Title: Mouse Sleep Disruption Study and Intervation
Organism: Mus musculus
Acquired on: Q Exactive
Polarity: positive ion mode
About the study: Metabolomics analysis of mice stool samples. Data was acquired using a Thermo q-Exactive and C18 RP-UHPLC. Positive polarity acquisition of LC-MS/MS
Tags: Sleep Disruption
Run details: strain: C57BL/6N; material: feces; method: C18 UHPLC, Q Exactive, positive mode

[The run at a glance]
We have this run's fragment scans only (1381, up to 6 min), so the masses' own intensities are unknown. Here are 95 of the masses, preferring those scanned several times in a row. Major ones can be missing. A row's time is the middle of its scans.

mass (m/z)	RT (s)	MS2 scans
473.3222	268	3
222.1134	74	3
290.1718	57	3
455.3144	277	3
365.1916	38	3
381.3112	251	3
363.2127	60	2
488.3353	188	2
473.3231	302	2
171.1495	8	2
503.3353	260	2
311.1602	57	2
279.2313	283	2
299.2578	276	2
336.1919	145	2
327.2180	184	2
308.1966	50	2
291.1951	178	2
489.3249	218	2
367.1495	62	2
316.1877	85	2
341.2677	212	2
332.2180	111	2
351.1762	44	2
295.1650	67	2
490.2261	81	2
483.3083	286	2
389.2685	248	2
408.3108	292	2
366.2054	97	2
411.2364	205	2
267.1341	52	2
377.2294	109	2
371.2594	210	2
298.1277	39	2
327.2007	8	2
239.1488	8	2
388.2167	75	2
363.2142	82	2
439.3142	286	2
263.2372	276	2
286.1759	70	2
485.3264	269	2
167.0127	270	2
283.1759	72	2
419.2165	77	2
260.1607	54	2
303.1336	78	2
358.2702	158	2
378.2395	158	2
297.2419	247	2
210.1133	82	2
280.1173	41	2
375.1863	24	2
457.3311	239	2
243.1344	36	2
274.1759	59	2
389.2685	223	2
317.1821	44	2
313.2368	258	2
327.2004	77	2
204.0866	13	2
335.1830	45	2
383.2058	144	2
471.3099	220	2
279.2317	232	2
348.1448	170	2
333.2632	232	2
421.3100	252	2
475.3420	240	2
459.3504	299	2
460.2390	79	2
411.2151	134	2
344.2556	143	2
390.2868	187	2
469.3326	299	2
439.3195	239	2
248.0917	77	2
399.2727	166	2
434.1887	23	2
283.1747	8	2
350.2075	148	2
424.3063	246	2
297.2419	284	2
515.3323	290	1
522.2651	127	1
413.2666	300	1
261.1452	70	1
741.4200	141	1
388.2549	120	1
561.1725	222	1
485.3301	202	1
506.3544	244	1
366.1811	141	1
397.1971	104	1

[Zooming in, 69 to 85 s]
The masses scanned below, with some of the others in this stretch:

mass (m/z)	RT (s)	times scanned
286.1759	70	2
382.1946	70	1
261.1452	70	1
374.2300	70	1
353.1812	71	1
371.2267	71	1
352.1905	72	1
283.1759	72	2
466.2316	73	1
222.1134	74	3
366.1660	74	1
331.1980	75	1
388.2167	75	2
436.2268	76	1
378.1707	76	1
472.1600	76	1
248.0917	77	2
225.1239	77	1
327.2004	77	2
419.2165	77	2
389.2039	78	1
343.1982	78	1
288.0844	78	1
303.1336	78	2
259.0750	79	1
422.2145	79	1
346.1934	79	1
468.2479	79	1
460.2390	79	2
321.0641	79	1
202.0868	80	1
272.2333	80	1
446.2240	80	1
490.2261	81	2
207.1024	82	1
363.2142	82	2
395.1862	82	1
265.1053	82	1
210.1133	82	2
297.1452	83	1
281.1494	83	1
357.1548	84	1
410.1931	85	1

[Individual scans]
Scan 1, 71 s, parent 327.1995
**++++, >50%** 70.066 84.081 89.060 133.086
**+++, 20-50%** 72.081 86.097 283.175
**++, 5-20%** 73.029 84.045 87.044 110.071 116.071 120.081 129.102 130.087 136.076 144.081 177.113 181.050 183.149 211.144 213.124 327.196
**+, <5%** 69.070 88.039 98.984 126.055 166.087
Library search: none. No confident formula. Small ions: 116.071 C5H10NO2+, 89.060 C4H9O2+, 87.044 C4H7O2+, 86.097 C5H12N+, 84.081 C5H10N+, 84.045 C4H6NO+, 73.029 C3H5O2+, 72.081 C4H10N+, 70.066 C4H8N+.

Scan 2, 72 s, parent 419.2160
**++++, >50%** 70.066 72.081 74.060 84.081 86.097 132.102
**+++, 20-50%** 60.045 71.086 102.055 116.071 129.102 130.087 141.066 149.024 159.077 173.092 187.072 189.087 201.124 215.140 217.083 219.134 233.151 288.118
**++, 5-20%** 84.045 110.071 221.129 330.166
C17H31N4O8+; most likely C17H30N4O8 as [M+H]+. No structure assigned. Estimated probability 0.89.
Peak assignments: m/z 60.045 C2H6NO+; m/z 70.066 C4H8N+; m/z 71.086 C5H11+; m/z 72.081 C4H10N+; m/z 74.060 C3H8NO+; m/z 84.045 C4H6NO+; m/z 84.081 C5H10N+; m/z 86.097 C5H12N+; m/z 102.055 C4H8NO2+; m/z 110.071 C5H8N3+; m/z 116.071 C5H10NO2+; m/z 132.102 C6H14NO2+; m/z 141.066 C6H9N2O2+; m/z 149.024 C8H5O3+; m/z 159.077 C6H11N2O3+; m/z 173.092 C7H13N2O3+; m/z 187.072 C7H11N2O4+; m/z 189.087 C7H13N2O4+; m/z 201.124 C9H17N2O3+; m/z 215.140 C10H19N2O3+; m/z 217.083 C8H13N2O5+; m/z 219.134 C9H19N2O4+; m/z 221.129 C12H17N2O2+; m/z 233.151 C10H21N2O4+; m/z 288.118 C11H18N3O6+; m/z 330.166 C14H24N3O6+

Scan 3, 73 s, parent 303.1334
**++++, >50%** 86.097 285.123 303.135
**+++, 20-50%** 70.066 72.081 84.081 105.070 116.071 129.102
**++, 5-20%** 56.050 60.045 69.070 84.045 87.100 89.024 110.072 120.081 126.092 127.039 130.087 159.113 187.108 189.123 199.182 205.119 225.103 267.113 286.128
Formula only (level 4): C16H18N2O4, [M+H]+.
Peak assignments: m/z 56.050 C3H6N+; m/z 60.045 C2H6NO+; m/z 69.070 C5H9+; m/z 70.066 C4H8N+; m/z 72.081 C4H10N+; m/z 84.045 C4H6NO+; m/z 84.081 C5H10N+; m/z 86.097 C5H12N+; m/z 89.024 C3H5O3+; m/z 105.070 C8H9+; m/z 116.071 C5H10NO2+; m/z 126.092 C7H12NO+; m/z 127.039 C6H7O3+; m/z 187.108 C8H15N2O3+; m/z 225.103 C14H13N2O+; m/z 267.113 C16H15N2O2+; m/z 285.123 C16H17N2O3+; m/z 303.135 precursor

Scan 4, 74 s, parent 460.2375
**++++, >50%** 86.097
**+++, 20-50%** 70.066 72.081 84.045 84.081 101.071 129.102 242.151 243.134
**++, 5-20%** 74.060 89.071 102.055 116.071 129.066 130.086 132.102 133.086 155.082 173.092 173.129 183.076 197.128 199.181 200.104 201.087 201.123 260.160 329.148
C19H34N5O8+; most likely C19H33N5O8 as [M+H]+. No structure assigned. Estimated probability 0.92.
Peak assignments: m/z 70.066 C4H8N+; m/z 72.081 C4H10N+; m/z 74.060 C3H8NO+; m/z 84.045 C4H6NO+; m/z 84.081 C5H10N+; m/z 86.097 C5H12N+; m/z 89.071 C3H9N2O+; m/z 101.071 C4H9N2O+; m/z 102.055 C4H8NO2+; m/z 116.071 C5H10NO2+; m/z 129.066 C5H9N2O2+; m/z 132.102 C6H14NO2+; m/z 133.086 C6H13O3+; m/z 155.082 C7H11N2O2+; m/z 173.092 C7H13N2O3+; m/z 173.129 C8H17N2O2+; m/z 183.076 C8H11N2O3+; m/z 197.128 C10H17N2O2+; m/z 199.181 C11H23N2O+; m/z 200.104 C8H14N3O3+; m/z 201.087 C8H13N2O4+; m/z 201.123 C9H17N2O3+; m/z 242.151 C11H20N3O3+; m/z 243.134 C11H19N2O4+; m/z 260.160 C11H22N3O4+

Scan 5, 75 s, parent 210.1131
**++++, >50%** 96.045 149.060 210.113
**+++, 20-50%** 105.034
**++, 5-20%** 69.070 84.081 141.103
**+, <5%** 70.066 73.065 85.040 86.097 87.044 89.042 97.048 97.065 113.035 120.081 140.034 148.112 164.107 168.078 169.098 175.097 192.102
The ion is C11H16NO3+. Estimated probability 0.99.
Peak assignments: m/z 69.070 C5H9+; m/z 70.066 C4H8N+; m/z 73.065 C4H9O+; m/z 84.081 C5H10N+; m/z 86.097 C5H12N+; m/z 87.044 C4H7O2+; m/z 96.045 C5H6NO+; m/z 105.034 C7H5O+; m/z 149.060 C9H9O2+; m/z 164.107 C10H14NO+; m/z 210.113 precursor

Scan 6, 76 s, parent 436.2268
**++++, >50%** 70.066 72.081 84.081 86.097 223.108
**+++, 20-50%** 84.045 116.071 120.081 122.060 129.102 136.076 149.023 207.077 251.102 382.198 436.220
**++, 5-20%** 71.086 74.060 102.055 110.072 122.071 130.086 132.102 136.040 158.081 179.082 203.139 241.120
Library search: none. Ranked ion formulas (unconfirmed): C22H34N3O4S+ 0.14. Small ions: 116.071 C5H10NO2+, 102.055 C4H8NO2+, 86.097 C5H12N+, 84.081 C5H10N+, 84.045 C4H6NO+, 74.060 C3H8NO+, 72.081 C4H10N+, 71.086 C5H11+, 70.066 C4H8N+.

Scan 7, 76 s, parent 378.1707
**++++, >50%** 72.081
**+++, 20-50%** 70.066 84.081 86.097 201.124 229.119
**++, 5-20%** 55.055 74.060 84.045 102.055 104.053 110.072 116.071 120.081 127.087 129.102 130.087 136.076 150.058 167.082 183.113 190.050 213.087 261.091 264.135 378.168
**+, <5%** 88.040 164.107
C15H28N3O6S+; most likely C15H27N3O6S as [M+H]+. No structure assigned. Estimated probability 0.98. Likely class: Polypeptides.
Chance of each structure for C15H27N3O6S [M+H]+: 0.50 Val-Glu-Met, CSCCC(NC(=O)C(CCC(=O)O)NC(=O)C(N)C(C)C)C(=O)O; 0.50 none of these
Peak assignments: m/z 55.055 C4H7+; m/z 70.066 C4H8N+; m/z 72.081 C4H10N+; m/z 74.060 C3H8NO+; m/z 84.045 C4H6NO+; m/z 84.081 C5H10N+; m/z 86.097 C5H12N+; m/z 102.055 C4H8NO2+; m/z 104.053 C4H10NS+; m/z 110.072 C5H8N3+; m/z 116.071 C5H10NO2+; m/z 127.087 C6H11N2O+; m/z 136.076 C8H10NO+; m/z 150.058 C5H12NO2S+; m/z 167.082 C8H11N2O2+; m/z 183.113 C9H15N2O2+; m/z 190.050 C10H8NO3+; m/z 201.124 C9H17N2O3+; m/z 213.087 C9H13N2O4+; m/z 229.119 C10H17N2O4+; m/z 261.091 C10H17N2O4S+; m/z 264.135 C13H18N3O3+; m/z 378.168 precursor

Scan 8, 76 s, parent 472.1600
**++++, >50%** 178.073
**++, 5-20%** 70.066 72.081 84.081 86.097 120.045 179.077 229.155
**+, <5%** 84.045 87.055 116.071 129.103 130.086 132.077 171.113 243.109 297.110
Tentative composition C20H22N7O7+. A better scan would help confirm this. Estimated probability 0.65.
Chance of each structure for C20H21N7O7 [M+H]+: 0.41 10-Formyldihydrofolate, Nc1nc2c(c(=O)[nH]1)N=C(CN(C=O)c1ccc(C(=O)NC(CCC(=O)O)C(=O)O)cc1)CN2; 0.05 Nc1nc2c(c(=O)[nH]1)N=C(CNc1ccc(C(=O)NC(CCC(=O)OC=O)C(=O)O)cc1)CN2; 0.03 Nc1nc2c(c(=O)[nH]1)N(C=O)C(CNc1ccc(C(=O)NC(CCC(=O)O)C(=O)O)cc1)C=N2; 0.03 Nc1nc2c(c(=O)[nH]1)N=C(CNc1ccc(C(=O)N(C=O)C(CCC(=O)O)C(=O)O)cc1)CN2; 0.48 none of these
Peak assignments: m/z 70.066 C4H8N+; m/z 72.081 C4H10N+; m/z 84.081 C5H10N+; m/z 86.097 C5H12N+; m/z 116.071 C5H10NO2+; m/z 120.045 C7H6NO+; m/z 178.073 C7H8N5O+

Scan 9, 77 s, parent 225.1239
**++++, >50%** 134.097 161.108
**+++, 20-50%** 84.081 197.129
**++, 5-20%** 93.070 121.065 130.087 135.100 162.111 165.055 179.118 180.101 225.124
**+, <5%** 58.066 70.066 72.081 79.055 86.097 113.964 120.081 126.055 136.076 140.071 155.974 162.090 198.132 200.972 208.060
C11H17N2O3+; most likely C11H16N2O3 as [M+H]+. No structure assigned. Estimated probability 0.81.
Chance of each structure for C11H16N2O3 [M+H]+: 0.20 2-amino-6-(2-formylpyrrol-1-yl)hexanoic acid, NC(CCCCn1cccc1C=O)C(=O)O; 0.05 O=CNC(CCCCn1cccc1)C(=O)O (in silico); 0.75 none of these
Peak assignments: m/z 70.066 C4H8N+; m/z 72.081 C4H10N+; m/z 84.081 C5H10N+; m/z 93.070 C7H9+; m/z 121.065 C8H9O+; m/z 134.097 C9H12N+; m/z 136.076 C8H10NO+; m/z 161.108 C10H13N2+; m/z 165.055 C9H9O3+; m/z 179.118 C10H15N2O+; m/z 180.101 C10H14NO2+; m/z 197.129 C10H17N2O2+; m/z 225.124 precursor

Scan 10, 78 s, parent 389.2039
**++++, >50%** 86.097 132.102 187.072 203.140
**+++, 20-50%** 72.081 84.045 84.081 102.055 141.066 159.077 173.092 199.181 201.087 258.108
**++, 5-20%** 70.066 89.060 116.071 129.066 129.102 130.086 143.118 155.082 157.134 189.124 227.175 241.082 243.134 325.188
C16H29N4O7+; most likely C16H28N4O7 as [M+H]+. No structure assigned. Estimated probability 0.98.
Peak assignments: m/z 70.066 C4H8N+; m/z 72.081 C4H10N+; m/z 84.045 C4H6NO+; m/z 84.081 C5H10N+; m/z 86.097 C5H12N+; m/z 89.060 C4H9O2+; m/z 102.055 C4H8NO2+; m/z 116.071 C5H10NO2+; m/z 129.066 C5H9N2O2+; m/z 132.102 C6H14NO2+; m/z 141.066 C6H9N2O2+; m/z 143.118 C7H15N2O+; m/z 155.082 C7H11N2O2+; m/z 157.134 C8H17N2O+; m/z 159.077 C6H11N2O3+; m/z 173.092 C7H13N2O3+; m/z 187.072 C7H11N2O4+; m/z 189.124 C8H17N2O3+; m/z 199.181 C11H23N2O+; m/z 201.087 C8H13N2O4+; m/z 203.140 C9H19N2O3+; m/z 227.175 C12H23N2O2+; m/z 241.082 C10H13N2O5+; m/z 243.134 C11H19N2O4+; m/z 258.108 C10H16N3O5+; m/z 325.188 C15H25N4O4+

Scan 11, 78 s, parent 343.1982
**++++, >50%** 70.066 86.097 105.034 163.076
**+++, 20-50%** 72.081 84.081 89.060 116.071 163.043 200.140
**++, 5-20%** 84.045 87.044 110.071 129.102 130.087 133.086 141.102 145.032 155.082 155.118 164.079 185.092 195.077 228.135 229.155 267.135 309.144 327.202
C15H27N4O5+; most likely C15H26N4O5 as [M+H]+. No structure assigned. Estimated probability 0.95.
Peak assignments: m/z 70.066 C4H8N+; m/z 72.081 C4H10N+; m/z 84.045 C4H6NO+; m/z 84.081 C5H10N+; m/z 86.097 C5H12N+; m/z 87.044 C4H7O2+; m/z 89.060 C4H9O2+; m/z 105.034 C7H5O+; m/z 110.071 C5H8N3+; m/z 116.071 C5H10NO2+; m/z 133.086 C6H13O3+; m/z 141.102 C7H13N2O+; m/z 155.082 C7H11N2O2+; m/z 155.118 C8H15N2O+; m/z 163.076 C10H11O2+; m/z 185.092 C8H13N2O3+; m/z 195.077 C9H11N2O3+; m/z 200.140 C9H18N3O2+; m/z 228.135 C10H18N3O3+; m/z 229.155 C11H21N2O3+; m/z 267.135 C13H19N2O4+

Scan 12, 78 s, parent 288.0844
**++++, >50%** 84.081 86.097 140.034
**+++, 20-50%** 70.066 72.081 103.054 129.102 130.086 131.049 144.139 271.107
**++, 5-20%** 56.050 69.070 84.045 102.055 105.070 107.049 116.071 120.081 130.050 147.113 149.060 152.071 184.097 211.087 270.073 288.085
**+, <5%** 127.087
C15H14NO5+; most likely C15H13NO5 as [M+H]+. No structure assigned.

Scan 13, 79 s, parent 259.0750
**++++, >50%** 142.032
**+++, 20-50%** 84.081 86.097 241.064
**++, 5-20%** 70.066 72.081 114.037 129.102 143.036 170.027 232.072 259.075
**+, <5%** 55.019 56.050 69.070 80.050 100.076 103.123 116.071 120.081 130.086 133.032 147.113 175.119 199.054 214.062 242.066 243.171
C10H15N2O4S+; most likely C10H14N2O4S as [M+H]+. No structure assigned. Estimated probability 0.70. Likely class: Carboxylic acids and derivatives.
Peak assignments: m/z 70.066 C4H8N+; m/z 72.081 C4H10N+; m/z 84.081 C5H10N+; m/z 86.097 C5H12N+; m/z 114.037 C5H8NS+; m/z 133.032 C5H9O2S+; m/z 142.032 C6H8NOS+; m/z 170.027 C7H8NO2S+; m/z 199.054 C8H11N2O2S+; m/z 241.064 C10H13N2O3S+; m/z 259.075 precursor

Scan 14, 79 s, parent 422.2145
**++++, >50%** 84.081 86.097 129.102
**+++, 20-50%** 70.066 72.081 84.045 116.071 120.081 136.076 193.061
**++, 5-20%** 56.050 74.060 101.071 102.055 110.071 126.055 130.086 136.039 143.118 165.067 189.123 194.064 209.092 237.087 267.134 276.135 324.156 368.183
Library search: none. No confident formula. Neutral losses: 3 H2O to 368.183. Small ions: 116.071 C5H10NO2+, 102.055 C4H8NO2+, 101.071 C4H9N2O+, 86.097 C5H12N+, 84.081 C5H10N+, 84.045 C4H6NO+, 74.060 C3H8NO+, 72.081 C4H10N+, 70.066 C4H8N+, 56.050 C3H6N+.

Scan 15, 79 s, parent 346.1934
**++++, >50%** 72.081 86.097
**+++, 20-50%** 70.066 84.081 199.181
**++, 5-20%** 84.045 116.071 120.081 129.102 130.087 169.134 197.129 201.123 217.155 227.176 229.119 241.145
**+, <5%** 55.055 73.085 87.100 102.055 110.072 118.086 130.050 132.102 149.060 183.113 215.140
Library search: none. No confident formula. Small ions: 116.071 C5H10NO2+, 86.097 C5H12N+, 84.081 C5H10N+, 84.045 C4H6NO+, 72.081 C4H10N+, 70.066 C4H8N+.

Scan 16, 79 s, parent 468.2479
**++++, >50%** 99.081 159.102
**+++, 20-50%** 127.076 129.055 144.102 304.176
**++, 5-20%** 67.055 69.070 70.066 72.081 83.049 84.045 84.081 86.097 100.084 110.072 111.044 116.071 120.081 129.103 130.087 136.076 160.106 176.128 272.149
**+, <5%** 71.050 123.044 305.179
Tentative composition C26H34N3O5+. This spectrum alone may not be enough to confirm it. Estimated probability 0.59.
Chance of each structure for C26H33N3O5 [M+H]+: 0.08 COc1cc(C=CC(=O)NCCCN(CCCCN)C(=O)C=Cc2ccc(O)cc2)ccc1O; 0.05 COc1cc(C=CC(=O)N(CCCCN)CCCNC(=O)C=Cc2ccc(O)cc2)ccc1O; 0.87 none of these
Peak assignments: m/z 67.055 C5H7+; m/z 69.070 C5H9+; m/z 70.066 C4H8N+; m/z 71.050 C4H7O+; m/z 72.081 C4H10N+; m/z 83.049 C5H7O+; m/z 84.045 C4H6NO+; m/z 84.081 C5H10N+; m/z 86.097 C5H12N+; m/z 99.081 C6H11O+; m/z 110.072 C5H8N3+; m/z 111.044 C6H7O2+; m/z 116.071 C5H10NO2+; m/z 123.044 C7H7O2+; m/z 127.076 C7H11O2+; m/z 129.055 C6H9O3+; m/z 136.076 C8H10NO+; m/z 144.102 C7H14NO2+; m/z 159.102 C8H15O3+; m/z 176.128 C8H18NO3+; m/z 272.149 C13H22NO5+

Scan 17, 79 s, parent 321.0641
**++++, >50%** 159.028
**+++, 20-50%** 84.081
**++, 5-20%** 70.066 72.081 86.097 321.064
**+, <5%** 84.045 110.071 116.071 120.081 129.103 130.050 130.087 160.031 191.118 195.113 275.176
Tentatively 5'-Methylthioinosine, CSCC1OC(n2cnc3c(=O)[nH]cnc32)C(O)C1O (C11H14N4O4S, [M+Na]+). Estimated probability 0.52.
Chance of each structure for C11H14N4O4S [M+Na]+: 0.52 5'-Methylthioinosine, CSCC1OC(n2cnc3c(=O)[nH]cnc32)C(O)C1O; 0.05 CC1(n2cnc3c(=O)[nH]cnc32)OC(CO)C(O)C1S; 0.04 CSC1OC(Cn2cnc3c(=O)[nH]cnc32)C(O)C1O; 0.39 none of these
Peak assignments: m/z 70.066 C4H8N+; m/z 72.081 C4H10N+; m/z 84.081 C5H10N+; m/z 86.097 C5H12N+; m/z 110.071 C5H8N3+; m/z 116.071 C5H10NO2+; m/z 159.028 C5H4N4NaO+; m/z 321.064 precursor

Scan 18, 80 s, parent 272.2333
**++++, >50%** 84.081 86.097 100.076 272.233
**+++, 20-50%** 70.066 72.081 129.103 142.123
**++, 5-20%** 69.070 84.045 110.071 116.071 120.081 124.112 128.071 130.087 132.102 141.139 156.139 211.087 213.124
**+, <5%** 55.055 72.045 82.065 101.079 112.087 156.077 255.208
C14H30N3O2+; most likely C14H29N3O2 as [M+H]+. No structure assigned. Estimated probability 0.77.
Peak assignments: m/z 69.070 C5H9+; m/z 70.066 C4H8N+; m/z 72.081 C4H10N+; m/z 82.065 C5H8N+; m/z 84.045 C4H6NO+; m/z 84.081 C5H10N+; m/z 86.097 C5H12N+; m/z 100.076 C5H10NO+; m/z 110.071 C5H8N3+; m/z 116.071 C5H10NO2+; m/z 124.112 C8H14N+; m/z 128.071 C6H10NO2+; m/z 132.102 C6H14NO2+; m/z 141.139 C8H17N2+; m/z 142.123 C8H16NO+; m/z 156.139 C9H18NO+; m/z 255.208 C14H27N2O2+; m/z 272.233 precursor

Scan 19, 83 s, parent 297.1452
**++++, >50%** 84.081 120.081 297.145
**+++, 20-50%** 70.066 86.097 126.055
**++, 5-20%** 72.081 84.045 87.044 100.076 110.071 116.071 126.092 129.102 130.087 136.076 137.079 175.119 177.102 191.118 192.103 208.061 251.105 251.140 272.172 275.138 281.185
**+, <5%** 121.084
The ion is C14H21N2O5+. Estimated probability 0.95.
Peak assignments: m/z 70.066 C4H8N+; m/z 72.081 C4H10N+; m/z 84.045 C4H6NO+; m/z 84.081 C5H10N+; m/z 86.097 C5H12N+; m/z 87.044 C4H7O2+; m/z 100.076 C5H10NO+; m/z 116.071 C5H10NO2+; m/z 126.055 C6H8NO2+; m/z 126.092 C7H12NO+; m/z 136.076 C8H10NO+; m/z 177.102 C10H13N2O+; m/z 191.118 C11H15N2O+; m/z 192.103 C11H14NO2+; m/z 208.061 C10H10NO4+; m/z 251.105 C12H15N2O4+; m/z 251.140 C13H19N2O3+; m/z 297.145 precursor

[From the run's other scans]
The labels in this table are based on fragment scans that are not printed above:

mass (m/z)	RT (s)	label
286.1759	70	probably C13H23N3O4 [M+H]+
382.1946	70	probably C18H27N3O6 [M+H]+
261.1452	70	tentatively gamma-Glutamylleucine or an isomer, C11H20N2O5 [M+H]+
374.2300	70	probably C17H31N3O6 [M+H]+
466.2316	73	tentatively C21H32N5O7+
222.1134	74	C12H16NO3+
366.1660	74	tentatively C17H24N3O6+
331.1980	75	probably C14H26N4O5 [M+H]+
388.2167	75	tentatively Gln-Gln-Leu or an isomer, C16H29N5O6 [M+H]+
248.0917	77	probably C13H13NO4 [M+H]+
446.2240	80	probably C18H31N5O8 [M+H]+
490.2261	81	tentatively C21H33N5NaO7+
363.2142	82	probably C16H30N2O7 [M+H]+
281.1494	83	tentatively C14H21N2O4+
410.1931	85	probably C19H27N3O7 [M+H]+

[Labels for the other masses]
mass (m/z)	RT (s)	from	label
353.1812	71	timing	probably [M+Na]+ of the molecule that gives 331.1980 (C14H26N4O5)
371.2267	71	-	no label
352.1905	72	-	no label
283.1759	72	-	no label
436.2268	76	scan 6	no label
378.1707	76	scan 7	probably C15H27N3O6S [M+H]+
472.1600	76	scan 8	tentatively C20H22N7O7+
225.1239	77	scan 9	probably C11H16N2O3 [M+H]+
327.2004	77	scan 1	no label
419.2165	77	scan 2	probably C17H30N4O8 [M+H]+
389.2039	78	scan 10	probably C16H28N4O7 [M+H]+
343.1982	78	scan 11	probably C15H26N4O5 [M+H]+
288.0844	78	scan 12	probably C15H13NO5 [M+H]+
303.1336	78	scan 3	probably C16H18N2O4 [M+H]+
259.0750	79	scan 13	probably C10H14N2O4S [M+H]+
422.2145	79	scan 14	no label
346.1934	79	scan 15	no label
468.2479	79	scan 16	tentatively C26H34N3O5+
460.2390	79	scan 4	probably C19H33N5O8 [M+H]+
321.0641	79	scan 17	tentatively 5'-Methylthioinosine, C11H14N4O4S [M+Na]+
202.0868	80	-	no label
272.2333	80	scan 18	probably C14H29N3O2 [M+H]+
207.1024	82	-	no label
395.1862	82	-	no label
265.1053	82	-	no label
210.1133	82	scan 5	C11H16NO3+
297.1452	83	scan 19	C14H21N2O5+
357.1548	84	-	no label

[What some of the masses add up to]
- At 75 s, 2 masses probably come from one molecule, C14H26N4O5: 331.1980 [M+H]+ and 353.1812 [M+Na]+.